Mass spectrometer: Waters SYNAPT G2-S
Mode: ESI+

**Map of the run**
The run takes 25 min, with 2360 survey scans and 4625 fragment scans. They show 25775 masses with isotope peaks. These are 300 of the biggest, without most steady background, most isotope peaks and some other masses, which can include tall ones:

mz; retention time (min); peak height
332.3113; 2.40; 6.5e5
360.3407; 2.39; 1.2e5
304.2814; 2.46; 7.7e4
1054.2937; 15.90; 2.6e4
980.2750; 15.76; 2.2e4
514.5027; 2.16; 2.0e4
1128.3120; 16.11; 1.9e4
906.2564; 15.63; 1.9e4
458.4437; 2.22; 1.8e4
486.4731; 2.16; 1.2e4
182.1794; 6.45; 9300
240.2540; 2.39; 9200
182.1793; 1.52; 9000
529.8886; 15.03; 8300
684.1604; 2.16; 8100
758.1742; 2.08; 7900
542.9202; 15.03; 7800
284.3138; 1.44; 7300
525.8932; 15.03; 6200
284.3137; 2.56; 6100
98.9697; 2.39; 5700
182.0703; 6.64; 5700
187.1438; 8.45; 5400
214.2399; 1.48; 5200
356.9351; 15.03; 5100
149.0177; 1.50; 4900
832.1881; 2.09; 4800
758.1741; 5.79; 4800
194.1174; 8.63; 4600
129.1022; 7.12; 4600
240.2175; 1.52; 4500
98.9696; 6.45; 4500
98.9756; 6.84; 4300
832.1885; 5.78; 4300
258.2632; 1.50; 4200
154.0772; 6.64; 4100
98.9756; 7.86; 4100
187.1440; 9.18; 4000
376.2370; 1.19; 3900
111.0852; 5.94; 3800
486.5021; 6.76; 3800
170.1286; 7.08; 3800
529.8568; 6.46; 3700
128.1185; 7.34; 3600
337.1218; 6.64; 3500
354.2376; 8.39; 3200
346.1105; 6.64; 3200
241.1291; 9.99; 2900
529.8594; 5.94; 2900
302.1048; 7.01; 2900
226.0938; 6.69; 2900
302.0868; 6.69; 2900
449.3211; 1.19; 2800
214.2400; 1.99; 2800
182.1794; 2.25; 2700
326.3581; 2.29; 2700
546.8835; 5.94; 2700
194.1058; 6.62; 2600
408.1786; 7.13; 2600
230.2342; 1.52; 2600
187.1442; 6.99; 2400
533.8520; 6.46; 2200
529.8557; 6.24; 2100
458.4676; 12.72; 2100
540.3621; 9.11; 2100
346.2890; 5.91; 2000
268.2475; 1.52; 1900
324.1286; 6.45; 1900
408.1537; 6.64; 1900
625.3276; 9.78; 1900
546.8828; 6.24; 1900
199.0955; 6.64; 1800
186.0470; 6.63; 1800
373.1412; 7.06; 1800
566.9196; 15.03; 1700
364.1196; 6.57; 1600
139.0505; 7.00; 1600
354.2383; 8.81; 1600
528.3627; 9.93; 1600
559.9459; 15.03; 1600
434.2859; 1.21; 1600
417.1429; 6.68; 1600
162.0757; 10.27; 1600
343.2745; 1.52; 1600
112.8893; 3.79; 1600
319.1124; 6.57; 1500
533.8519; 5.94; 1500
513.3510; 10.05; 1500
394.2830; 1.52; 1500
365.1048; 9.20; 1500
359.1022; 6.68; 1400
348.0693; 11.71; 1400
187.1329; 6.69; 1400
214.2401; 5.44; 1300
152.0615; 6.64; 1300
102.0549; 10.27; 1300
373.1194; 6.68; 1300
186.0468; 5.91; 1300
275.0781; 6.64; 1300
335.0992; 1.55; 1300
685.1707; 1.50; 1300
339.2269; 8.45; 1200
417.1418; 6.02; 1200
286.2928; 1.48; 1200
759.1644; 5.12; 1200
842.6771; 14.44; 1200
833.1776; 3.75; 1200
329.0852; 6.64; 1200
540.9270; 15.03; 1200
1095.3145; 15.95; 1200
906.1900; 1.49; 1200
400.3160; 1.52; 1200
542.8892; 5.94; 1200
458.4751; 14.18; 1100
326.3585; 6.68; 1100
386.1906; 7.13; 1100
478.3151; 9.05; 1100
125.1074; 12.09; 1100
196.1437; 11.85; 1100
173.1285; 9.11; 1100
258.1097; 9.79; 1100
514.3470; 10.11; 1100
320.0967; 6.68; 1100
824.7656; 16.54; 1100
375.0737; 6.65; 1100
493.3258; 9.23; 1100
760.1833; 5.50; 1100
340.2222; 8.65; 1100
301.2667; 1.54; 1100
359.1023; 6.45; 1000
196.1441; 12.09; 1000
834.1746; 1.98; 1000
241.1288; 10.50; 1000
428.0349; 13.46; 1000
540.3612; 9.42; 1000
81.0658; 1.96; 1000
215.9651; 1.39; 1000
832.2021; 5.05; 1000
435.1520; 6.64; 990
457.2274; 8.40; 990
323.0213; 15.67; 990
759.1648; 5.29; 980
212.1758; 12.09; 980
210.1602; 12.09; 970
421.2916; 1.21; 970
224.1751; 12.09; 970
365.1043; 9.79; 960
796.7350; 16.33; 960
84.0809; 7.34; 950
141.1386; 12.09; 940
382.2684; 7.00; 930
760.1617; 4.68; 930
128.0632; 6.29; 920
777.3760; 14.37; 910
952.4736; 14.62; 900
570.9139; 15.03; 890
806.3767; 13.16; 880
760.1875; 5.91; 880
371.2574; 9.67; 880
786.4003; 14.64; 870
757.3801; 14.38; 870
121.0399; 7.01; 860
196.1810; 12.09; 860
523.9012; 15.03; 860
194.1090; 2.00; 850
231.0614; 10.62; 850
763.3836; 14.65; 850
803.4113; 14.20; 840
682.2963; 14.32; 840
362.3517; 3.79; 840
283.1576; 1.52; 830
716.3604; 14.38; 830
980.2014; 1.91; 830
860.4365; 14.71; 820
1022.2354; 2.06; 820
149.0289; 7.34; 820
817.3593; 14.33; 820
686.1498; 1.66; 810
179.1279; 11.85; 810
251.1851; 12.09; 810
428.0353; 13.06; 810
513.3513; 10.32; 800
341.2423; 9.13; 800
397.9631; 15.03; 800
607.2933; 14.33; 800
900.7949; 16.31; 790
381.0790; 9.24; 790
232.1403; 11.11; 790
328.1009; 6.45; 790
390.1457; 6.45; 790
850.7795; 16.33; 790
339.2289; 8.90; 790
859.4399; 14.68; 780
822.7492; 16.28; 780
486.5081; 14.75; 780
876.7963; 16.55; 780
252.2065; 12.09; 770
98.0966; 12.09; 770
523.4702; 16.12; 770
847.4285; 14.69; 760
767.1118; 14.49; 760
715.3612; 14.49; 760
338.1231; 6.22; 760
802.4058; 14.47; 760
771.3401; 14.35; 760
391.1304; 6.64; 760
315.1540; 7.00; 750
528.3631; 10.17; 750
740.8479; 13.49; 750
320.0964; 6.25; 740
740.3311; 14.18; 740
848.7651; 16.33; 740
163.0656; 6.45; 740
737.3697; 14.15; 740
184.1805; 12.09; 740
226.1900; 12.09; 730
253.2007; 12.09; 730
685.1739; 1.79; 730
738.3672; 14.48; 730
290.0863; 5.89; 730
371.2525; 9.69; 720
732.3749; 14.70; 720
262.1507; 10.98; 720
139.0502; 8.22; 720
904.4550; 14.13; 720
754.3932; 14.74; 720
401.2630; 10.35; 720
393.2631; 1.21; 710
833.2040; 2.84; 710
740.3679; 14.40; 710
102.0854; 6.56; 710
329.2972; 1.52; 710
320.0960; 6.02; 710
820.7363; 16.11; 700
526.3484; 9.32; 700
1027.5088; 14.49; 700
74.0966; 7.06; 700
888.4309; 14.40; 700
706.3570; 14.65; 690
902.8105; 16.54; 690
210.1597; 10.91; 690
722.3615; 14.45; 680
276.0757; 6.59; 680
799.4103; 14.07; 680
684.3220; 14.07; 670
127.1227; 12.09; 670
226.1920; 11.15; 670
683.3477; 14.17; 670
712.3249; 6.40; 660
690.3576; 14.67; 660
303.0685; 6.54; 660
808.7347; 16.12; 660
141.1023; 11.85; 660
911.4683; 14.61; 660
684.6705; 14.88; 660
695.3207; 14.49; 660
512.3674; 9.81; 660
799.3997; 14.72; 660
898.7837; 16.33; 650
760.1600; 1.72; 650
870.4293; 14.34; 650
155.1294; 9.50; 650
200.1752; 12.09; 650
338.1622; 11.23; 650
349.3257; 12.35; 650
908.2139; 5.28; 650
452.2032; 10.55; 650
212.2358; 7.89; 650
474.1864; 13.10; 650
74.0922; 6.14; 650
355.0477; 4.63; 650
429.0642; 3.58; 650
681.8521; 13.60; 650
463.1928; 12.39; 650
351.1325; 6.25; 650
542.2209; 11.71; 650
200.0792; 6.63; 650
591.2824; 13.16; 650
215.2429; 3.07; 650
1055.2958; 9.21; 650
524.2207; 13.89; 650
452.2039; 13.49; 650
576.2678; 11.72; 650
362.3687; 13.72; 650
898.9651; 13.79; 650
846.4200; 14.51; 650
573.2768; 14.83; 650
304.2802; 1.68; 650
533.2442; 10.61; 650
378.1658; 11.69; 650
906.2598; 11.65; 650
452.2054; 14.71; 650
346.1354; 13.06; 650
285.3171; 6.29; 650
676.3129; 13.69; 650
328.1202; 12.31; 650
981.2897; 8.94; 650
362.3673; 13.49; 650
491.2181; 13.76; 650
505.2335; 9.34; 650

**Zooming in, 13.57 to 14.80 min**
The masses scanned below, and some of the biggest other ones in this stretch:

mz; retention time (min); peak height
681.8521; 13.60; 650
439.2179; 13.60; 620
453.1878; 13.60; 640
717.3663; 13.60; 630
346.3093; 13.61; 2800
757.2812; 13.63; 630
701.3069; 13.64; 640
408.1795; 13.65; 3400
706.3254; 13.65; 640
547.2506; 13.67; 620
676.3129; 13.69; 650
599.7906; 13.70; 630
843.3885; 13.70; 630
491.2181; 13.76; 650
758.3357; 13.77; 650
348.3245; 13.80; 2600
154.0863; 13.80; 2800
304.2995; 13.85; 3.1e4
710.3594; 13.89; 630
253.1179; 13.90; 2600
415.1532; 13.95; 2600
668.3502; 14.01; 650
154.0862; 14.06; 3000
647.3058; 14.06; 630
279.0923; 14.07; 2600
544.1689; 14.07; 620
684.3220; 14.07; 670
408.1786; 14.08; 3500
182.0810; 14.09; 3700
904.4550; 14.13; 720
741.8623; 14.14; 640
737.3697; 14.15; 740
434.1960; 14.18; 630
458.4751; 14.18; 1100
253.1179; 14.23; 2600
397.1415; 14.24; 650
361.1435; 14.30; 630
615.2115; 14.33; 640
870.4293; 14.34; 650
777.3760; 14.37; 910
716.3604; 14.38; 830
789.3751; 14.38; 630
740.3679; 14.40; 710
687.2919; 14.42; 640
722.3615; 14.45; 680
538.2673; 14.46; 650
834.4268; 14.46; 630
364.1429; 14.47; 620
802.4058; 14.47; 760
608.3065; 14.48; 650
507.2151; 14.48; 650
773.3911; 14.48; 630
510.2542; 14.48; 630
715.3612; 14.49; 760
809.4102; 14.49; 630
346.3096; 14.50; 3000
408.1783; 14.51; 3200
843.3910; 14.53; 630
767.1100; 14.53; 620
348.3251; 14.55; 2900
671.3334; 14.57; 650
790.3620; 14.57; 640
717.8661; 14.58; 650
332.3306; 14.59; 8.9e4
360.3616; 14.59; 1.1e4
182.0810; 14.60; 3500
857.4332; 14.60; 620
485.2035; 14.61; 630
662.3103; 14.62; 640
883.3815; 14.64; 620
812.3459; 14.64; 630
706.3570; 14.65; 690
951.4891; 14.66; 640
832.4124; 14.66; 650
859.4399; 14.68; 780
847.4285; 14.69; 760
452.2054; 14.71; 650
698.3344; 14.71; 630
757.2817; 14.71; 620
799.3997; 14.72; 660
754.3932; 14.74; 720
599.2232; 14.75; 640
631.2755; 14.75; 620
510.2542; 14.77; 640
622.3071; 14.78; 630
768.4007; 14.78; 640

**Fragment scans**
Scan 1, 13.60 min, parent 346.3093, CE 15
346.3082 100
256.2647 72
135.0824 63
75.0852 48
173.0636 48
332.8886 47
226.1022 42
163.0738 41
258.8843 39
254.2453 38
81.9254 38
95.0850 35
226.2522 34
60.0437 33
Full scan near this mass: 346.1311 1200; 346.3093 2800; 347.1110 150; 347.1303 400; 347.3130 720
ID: By mass alone: 60.0437 C2H6NO+. No formula scored well. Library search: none.

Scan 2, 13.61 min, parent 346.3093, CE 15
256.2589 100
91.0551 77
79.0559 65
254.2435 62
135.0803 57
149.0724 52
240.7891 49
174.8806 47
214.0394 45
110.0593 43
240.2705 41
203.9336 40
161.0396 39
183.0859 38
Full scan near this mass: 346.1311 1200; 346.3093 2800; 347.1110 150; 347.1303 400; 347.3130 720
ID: Best ion formula, uncertain: C23H40NO+. This spectrum alone may not be enough to confirm it. Much of the strong signal is not assigned to this ion.

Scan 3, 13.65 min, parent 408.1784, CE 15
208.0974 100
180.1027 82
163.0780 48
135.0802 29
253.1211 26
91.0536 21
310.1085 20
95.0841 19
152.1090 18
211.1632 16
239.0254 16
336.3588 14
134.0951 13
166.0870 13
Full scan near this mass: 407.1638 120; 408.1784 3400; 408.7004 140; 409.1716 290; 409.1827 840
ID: Best ion formula, uncertain: C24H26NO5+. Confidence 0.57.
Possible structures for C24H25NO5 [M+H]+ (probability): 38% O=C(CCN1C(=O)C2CCCCC2C1=O)Oc1ccc(OCc2ccccc2)cc1; 62% none of these
Peak formulas, by exact mass: 91.0536 C7H7+; 95.0841 C7H11+; 134.0951 C9H12N+; 135.0802 C9H11O+; 166.0870 C9H12NO2+; 180.1027 C10H14NO2+; 208.0974 C11H14NO3+; 253.1211 C17H17O2+; 310.1085 C18H16NO4+ (loss of C6H10O)

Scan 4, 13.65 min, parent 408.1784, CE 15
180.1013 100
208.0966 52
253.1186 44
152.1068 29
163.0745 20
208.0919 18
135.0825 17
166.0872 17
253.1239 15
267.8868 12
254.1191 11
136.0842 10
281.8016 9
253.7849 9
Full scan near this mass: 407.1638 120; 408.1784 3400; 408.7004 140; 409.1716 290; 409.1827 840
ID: Ranked ion formulas (unconfirmed): C16H30N3O7S+ 0.09. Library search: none.

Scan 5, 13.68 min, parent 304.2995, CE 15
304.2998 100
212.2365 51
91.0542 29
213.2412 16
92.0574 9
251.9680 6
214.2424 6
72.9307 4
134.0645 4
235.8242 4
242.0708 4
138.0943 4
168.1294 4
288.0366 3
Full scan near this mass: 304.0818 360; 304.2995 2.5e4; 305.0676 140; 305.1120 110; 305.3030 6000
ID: [M]+ of C21H38N; a weak lead is Benzododecinium, CCCCCCCCCCCC[N+](C)(C)Cc1ccccc1 or something close to it. Confidence 0.62.
Peak formulas, by exact mass: 91.0542 C7H7+; 212.2365 C14H30N+ (loss of C7H8); 304.2998 C21H38N+ (precursor)

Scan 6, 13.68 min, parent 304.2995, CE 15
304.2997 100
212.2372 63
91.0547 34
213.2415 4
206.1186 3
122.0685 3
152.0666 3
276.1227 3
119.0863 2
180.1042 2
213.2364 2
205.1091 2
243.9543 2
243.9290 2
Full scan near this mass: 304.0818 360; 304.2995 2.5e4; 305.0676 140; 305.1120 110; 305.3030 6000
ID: [M]+ of C21H38N; a weak lead is Benzododecinium, CCCCCCCCCCCC[N+](C)(C)Cc1ccccc1 or something close to it. Confidence 0.58. Class: Benzene and substituted derivatives. This scan alone may not settle the call.
Peak formulas, by exact mass: 91.0547 C7H7+; 212.2372 C14H30N+ (loss of C7H8); 304.2997 C21H38N+ (precursor)

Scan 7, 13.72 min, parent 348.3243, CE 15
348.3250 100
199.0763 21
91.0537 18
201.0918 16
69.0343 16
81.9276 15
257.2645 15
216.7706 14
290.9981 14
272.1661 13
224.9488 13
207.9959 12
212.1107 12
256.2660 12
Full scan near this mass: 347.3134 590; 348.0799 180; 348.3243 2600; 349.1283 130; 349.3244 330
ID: Best ion formula, uncertain: C23H42NO+. This spectrum alone may not be enough to confirm it. Much of the strong signal is not assigned to this ion.

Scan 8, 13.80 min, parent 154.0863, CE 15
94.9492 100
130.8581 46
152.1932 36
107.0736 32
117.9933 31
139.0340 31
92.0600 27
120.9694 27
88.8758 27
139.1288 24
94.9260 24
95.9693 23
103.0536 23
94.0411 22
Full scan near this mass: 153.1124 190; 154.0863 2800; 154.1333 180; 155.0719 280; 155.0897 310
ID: Best ion formula, uncertain: C8H12NO2+. This scan alone may not settle the call. Much of the strong signal is not assigned to this ion.

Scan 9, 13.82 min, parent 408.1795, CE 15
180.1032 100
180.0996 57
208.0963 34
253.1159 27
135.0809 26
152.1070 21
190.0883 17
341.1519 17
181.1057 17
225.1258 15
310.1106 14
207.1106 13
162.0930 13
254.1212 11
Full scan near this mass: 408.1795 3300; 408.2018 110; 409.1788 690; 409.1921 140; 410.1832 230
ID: Ranked ion formulas (unconfirmed): C16H30N3O7S+ 0.12. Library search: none.

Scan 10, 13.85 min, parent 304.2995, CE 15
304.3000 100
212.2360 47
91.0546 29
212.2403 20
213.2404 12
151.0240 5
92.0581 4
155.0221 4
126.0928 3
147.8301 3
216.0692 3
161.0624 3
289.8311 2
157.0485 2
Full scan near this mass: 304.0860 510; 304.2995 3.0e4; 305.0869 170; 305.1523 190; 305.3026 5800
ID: [M]+ of C21H38N; a weak lead is Benzododecinium, CCCCCCCCCCCC[N+](C)(C)Cc1ccccc1 or something close to it. Confidence 0.62. Class: Benzene and substituted derivatives.
Peak formulas, by exact mass: 91.0546 C7H7+; 212.2360 C14H30N+ (loss of C7H8)

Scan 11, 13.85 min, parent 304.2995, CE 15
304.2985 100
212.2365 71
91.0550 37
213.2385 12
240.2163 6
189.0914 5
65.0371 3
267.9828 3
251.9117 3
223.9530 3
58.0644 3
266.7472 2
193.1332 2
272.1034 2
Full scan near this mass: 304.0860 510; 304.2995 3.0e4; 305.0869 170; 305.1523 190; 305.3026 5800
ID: [M]+ of C21H38N; a weak lead is Benzododecinium, CCCCCCCCCCCC[N+](C)(C)Cc1ccccc1 or something close to it. Confidence 0.58. Class: Benzene and substituted derivatives. This scan alone may not settle the call.
Peak formulas, by exact mass: 58.0644 C3H8N+; 65.0371 C5H5+; 91.0550 C7H7+; 212.2365 C14H30N+ (loss of C7H8); 304.2985 C21H38N+ (precursor)

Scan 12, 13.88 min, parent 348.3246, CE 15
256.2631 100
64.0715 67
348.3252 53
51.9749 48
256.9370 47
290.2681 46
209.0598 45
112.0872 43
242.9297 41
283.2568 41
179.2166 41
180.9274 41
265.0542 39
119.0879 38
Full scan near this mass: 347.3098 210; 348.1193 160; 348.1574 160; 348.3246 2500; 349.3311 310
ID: Best ion formula, uncertain: C23H42NO+. This spectrum alone may not be enough to confirm it. Much of the strong signal is not assigned to this ion.

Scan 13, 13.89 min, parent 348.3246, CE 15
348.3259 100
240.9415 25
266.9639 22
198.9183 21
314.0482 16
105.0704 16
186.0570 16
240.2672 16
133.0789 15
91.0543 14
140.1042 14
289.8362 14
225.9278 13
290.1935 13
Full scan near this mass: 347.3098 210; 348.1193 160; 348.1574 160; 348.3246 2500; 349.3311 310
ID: Best ion formula, uncertain: C23H42NO+. This spectrum alone may not be enough to confirm it. Much of the strong signal is not assigned to this ion.

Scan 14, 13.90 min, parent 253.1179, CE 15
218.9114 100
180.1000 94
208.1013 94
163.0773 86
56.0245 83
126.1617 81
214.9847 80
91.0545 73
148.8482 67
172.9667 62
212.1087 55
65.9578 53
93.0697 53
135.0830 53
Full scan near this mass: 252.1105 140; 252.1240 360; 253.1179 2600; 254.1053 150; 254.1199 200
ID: No formula scored well. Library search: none.

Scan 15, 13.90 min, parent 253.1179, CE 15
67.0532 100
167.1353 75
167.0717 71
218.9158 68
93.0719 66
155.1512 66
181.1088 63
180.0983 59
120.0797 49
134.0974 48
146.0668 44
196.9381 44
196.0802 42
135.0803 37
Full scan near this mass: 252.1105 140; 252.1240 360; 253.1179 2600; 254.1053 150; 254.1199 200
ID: Best ion formula, uncertain: C12H17N2O4+. This spectrum alone may not be enough to confirm it. Much of the strong signal is not assigned to this ion.

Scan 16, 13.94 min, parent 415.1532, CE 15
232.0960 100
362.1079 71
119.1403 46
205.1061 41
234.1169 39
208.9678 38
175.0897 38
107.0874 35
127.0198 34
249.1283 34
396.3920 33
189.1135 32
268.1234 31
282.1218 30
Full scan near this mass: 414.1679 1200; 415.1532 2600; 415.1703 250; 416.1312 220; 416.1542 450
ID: No formula scored well. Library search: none.

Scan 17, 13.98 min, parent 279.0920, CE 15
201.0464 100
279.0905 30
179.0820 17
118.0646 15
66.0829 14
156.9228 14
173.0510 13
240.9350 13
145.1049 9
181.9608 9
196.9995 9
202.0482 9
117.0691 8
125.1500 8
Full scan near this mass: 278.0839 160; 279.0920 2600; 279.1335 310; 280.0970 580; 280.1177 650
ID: Tentatively Triphenylphosphine oxide, O=P(c1ccccc1)(c1ccccc1)c1ccccc1 (C18H15OP, [M+H]+). Confidence 0.62. Class: Benzene and substituted derivatives.
Possible structures for C18H15OP [M+H]+ (probability): 62% Triphenylphosphine oxide, O=P(c1ccccc1)(c1ccccc1)c1ccccc1; 4% 2-diphenylphosphanylphenol, Oc1ccccc1P(c1ccccc1)c1ccccc1; 3% 4-diphenylphosphanylphenol, Oc1ccc(P(c2ccccc2)c2ccccc2)cc1; 31% none of these
Peak formulas, by exact mass: 201.0464 C12H10OP+ (loss of C6H6); 279.0905 C18H16OP+ (precursor)

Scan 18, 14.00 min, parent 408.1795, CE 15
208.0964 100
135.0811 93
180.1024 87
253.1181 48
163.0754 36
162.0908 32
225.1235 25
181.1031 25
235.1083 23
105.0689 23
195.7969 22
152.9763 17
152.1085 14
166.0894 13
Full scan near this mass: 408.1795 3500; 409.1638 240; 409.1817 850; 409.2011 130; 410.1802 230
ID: Ranked ion formulas (unconfirmed): C16H30N3O7S+ 0.14. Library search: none.

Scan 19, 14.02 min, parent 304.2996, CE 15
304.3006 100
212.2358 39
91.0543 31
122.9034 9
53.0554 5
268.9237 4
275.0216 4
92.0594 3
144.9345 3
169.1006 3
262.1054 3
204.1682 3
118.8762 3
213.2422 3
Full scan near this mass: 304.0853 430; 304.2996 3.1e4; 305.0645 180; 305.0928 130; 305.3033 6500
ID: [M]+ of C21H38N; a weak lead is Benzododecinium, CCCCCCCCCCCC[N+](C)(C)Cc1ccccc1 or something close to it. Confidence 0.62. Class: Benzene and substituted derivatives.
Peak formulas, by exact mass: 91.0543 C7H7+; 212.2358 C14H30N+ (loss of C7H8); 304.3006 C21H38N+ (precursor)

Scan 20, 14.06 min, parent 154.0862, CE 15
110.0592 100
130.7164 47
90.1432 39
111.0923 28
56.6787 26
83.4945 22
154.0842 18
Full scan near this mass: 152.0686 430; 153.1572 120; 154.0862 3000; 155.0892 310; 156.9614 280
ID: Ion formula C8H12NO2+; adduct and structure open. May be an in-source fragment. Much of the strong signal is not assigned to this ion.

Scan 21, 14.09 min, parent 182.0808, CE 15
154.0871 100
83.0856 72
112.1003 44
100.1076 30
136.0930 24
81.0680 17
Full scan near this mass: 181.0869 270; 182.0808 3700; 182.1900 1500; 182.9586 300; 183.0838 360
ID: Ion formula C9H12NO3+; adduct and structure open. Confidence 0.99.
Peak formulas, by exact mass: 81.0680 C6H9+; 83.0856 C6H11+ (loss of C3HNO3); 154.0871 C8H12NO2+ (loss of CO)

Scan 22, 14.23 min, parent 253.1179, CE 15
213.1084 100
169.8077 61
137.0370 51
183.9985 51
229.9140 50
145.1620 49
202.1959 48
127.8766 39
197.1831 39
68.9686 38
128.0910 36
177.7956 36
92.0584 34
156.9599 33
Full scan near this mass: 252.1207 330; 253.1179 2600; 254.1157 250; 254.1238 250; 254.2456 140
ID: No formula scored well. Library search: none.

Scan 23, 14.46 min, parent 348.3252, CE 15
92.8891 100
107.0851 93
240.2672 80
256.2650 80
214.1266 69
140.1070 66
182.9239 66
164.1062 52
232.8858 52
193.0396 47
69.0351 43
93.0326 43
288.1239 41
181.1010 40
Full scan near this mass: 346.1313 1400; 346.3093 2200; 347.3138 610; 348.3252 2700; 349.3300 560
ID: Best ion formula, uncertain: C23H42NO+. This spectrum alone may not be enough to confirm it. Much of the strong signal is not assigned to this ion.

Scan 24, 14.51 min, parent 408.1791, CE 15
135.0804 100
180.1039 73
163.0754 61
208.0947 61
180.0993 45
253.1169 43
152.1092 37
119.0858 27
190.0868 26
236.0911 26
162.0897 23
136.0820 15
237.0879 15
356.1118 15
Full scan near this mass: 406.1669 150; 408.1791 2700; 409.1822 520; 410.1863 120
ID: No formula scored well. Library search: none.

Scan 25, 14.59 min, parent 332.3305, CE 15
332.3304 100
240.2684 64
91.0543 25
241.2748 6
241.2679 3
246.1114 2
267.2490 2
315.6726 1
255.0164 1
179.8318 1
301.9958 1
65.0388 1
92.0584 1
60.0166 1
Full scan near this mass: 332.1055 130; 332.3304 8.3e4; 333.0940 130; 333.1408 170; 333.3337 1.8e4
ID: [M]+ of C23H42N: Benzyl-dimethyl-tetradecylammonium, CCCCCCCCCCCCCC[N+](C)(C)Cc1ccccc1, or an isomer much like it. Confidence 0.90. Class: Benzene and substituted derivatives. This scan alone may not settle the call.
Peak formulas, by exact mass: 91.0543 C7H7+; 240.2684 C16H34N+ (loss of C7H8); 332.3304 C23H42N+ (precursor)

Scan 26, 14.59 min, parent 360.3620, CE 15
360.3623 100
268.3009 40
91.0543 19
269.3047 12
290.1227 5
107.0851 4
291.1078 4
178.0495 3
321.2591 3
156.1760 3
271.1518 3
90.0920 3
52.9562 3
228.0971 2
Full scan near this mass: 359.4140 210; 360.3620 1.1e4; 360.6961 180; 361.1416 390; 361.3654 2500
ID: [M]+ of C25H46N; a weak lead is Cetalkonium, CCCCCCCCCCCCCCCC[N+](C)(C)Cc1ccccc1 or something close to it. Confidence 0.62. Class: Benzene and substituted derivatives.
Peak formulas, by exact mass: 91.0543 C7H7+; 107.0851 C8H11+; 268.3009 C18H38N+ (loss of C7H8); 360.3623 C25H46N+ (precursor)

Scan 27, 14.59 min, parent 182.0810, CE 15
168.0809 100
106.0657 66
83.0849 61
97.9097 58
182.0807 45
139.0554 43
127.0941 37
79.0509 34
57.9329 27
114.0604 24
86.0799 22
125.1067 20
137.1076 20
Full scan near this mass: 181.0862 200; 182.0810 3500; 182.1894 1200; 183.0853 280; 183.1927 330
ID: By mass alone: 83.0849 C6H11+. No formula scored well. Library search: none.

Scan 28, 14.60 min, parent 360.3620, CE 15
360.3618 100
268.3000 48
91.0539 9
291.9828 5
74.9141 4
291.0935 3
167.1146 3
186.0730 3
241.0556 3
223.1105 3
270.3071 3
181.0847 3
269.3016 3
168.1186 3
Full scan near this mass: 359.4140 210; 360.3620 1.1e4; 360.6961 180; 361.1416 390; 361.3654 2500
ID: [M]+ of C25H46N; a weak lead is Cetalkonium, CCCCCCCCCCCCCCCC[N+](C)(C)Cc1ccccc1 or something close to it. Confidence 0.62. Class: Benzene and substituted derivatives.
Peak formulas, by exact mass: 91.0539 C7H7+; 268.3000 C18H38N+ (loss of C7H8); 360.3618 C25H46N+ (precursor)

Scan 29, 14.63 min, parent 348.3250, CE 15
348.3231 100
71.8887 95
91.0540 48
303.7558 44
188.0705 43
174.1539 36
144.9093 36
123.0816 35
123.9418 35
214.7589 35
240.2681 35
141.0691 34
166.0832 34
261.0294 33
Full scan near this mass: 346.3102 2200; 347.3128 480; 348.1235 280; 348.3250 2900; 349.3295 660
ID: Best ion formula, uncertain: C23H42NO+. This spectrum alone may not be enough to confirm it. Much of the strong signal is not assigned to this ion.

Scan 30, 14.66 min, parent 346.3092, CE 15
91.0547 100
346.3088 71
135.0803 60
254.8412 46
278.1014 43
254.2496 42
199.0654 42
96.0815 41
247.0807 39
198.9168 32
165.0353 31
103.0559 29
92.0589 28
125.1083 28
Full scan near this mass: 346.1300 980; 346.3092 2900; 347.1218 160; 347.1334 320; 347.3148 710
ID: By mass alone: 125.1083 C7H13N2+, 96.0815 C6H10N+. No formula scored well. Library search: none.

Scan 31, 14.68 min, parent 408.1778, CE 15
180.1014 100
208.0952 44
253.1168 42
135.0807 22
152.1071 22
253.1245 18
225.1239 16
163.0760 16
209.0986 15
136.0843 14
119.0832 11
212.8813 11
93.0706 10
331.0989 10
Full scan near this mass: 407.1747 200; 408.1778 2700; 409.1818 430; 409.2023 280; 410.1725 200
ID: By mass alone: 93.0706 C7H9+. Ranked ion formulas (unconfirmed): C19H26N3O7+ 0.08. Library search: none.

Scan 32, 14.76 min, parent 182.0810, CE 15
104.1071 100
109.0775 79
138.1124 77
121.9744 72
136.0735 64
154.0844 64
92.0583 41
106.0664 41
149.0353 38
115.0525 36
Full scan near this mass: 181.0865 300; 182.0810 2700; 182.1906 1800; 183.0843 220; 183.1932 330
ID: Best ion formula, uncertain: C9H12NO3+. This scan alone may not settle the call. Much of the strong signal is not assigned to this ion. The spectrum may be mixed.

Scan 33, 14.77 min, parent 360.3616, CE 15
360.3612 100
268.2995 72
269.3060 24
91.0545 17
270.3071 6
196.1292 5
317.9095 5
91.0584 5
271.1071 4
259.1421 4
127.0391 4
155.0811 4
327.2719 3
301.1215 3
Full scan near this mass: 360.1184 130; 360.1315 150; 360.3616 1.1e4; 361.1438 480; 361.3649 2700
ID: [M]+ of C25H46N; a weak lead is Cetalkonium, CCCCCCCCCCCCCCCC[N+](C)(C)Cc1ccccc1 or something close to it. Confidence 0.62. Class: Benzene and substituted derivatives.
Peak formulas, by exact mass: 91.0545 C7H7+; 268.2995 C18H38N+ (loss of C7H8); 360.3612 C25H46N+ (precursor)

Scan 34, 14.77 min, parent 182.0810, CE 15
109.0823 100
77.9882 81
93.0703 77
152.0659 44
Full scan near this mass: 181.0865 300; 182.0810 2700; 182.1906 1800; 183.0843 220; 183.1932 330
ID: Best ion formula, uncertain: C9H12NO3+. This scan alone may not settle the call. Much of the strong signal is not assigned to this ion. The spectrum may be mixed.

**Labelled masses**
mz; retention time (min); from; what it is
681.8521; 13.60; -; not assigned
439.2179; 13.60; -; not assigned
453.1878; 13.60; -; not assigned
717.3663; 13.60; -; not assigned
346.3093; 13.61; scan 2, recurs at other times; tentatively C23H40NO+ (the spectrum may be mixed) (perhaps background, or a peak's tail)
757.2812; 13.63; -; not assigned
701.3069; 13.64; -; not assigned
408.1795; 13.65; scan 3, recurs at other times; tentatively C24H26NO5+ (perhaps background, or a peak's tail)
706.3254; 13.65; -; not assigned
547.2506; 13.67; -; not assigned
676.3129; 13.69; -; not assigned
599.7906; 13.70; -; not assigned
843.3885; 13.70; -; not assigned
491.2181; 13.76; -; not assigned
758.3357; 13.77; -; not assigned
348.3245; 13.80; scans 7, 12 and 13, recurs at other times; tentatively C23H42NO+ (the spectrum may be mixed) (perhaps background, or a peak's tail)
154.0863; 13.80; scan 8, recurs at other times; tentatively C8H12NO2+ (the spectrum may be mixed) (perhaps background, or a peak's tail)
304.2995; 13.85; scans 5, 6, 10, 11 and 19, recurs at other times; tentatively Benzododecinium or an isomer, C21H38N [M]+, usually a lab contaminant (perhaps background, or a peak's tail)
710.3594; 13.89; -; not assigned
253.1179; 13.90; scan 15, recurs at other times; tentatively C12H17N2O4+ (the spectrum may be mixed) (perhaps background, or a peak's tail)
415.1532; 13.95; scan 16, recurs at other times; not assigned (perhaps background, or a peak's tail)
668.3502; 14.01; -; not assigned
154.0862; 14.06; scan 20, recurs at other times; probably C8H12NO2+ (the spectrum may be mixed) (perhaps background, or a peak's tail)
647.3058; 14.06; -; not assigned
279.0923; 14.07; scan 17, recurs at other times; tentatively Triphenylphosphine oxide, C18H15OP [M+H]+, usually a lab contaminant (perhaps background, or a peak's tail)
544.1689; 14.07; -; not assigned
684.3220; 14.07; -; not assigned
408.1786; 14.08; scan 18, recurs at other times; not assigned (perhaps background, or a peak's tail)
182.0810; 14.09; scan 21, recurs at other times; C9H12NO3+ (perhaps background, or a peak's tail)
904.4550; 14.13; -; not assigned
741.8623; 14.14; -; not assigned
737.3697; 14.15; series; likely a PEG-type polymer or detergent, in a series with steps of C2H4O
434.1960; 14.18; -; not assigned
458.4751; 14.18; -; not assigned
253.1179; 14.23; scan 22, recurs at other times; not assigned (perhaps background, or a peak's tail)
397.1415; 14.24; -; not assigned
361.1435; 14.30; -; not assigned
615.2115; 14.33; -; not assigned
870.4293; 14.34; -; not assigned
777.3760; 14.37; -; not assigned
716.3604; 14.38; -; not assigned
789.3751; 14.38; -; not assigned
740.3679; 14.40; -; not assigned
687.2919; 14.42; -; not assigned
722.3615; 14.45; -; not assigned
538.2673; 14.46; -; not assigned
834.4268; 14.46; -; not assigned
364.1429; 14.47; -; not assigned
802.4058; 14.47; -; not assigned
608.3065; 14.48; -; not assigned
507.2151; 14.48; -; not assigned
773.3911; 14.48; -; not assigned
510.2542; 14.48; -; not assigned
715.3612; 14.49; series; likely a PEG-type polymer or detergent, in a series with steps of C2H4O
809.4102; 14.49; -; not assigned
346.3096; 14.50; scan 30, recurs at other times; not assigned (perhaps background, or a peak's tail)
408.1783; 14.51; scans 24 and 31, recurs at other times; not assigned (perhaps background, or a peak's tail)
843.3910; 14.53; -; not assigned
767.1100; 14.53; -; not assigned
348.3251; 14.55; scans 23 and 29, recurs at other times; tentatively C23H42NO+ (the spectrum may be mixed) (perhaps background, or a peak's tail)
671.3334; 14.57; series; likely a PEG-type polymer or detergent, in a series with steps of C2H4O
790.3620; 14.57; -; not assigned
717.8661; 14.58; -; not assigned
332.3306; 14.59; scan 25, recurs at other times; likely Benzyl-dimethyl-tetradecylammonium or an isomer, C23H42N [M]+, usually a lab contaminant (perhaps background, or a peak's tail)
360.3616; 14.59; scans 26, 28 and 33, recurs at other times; tentatively Cetalkonium or an isomer, C25H46N [M]+, usually a lab contaminant (perhaps background, or a peak's tail)
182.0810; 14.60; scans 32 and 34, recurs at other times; tentatively C9H12NO3+ (the spectrum may be mixed) (perhaps background, or a peak's tail)
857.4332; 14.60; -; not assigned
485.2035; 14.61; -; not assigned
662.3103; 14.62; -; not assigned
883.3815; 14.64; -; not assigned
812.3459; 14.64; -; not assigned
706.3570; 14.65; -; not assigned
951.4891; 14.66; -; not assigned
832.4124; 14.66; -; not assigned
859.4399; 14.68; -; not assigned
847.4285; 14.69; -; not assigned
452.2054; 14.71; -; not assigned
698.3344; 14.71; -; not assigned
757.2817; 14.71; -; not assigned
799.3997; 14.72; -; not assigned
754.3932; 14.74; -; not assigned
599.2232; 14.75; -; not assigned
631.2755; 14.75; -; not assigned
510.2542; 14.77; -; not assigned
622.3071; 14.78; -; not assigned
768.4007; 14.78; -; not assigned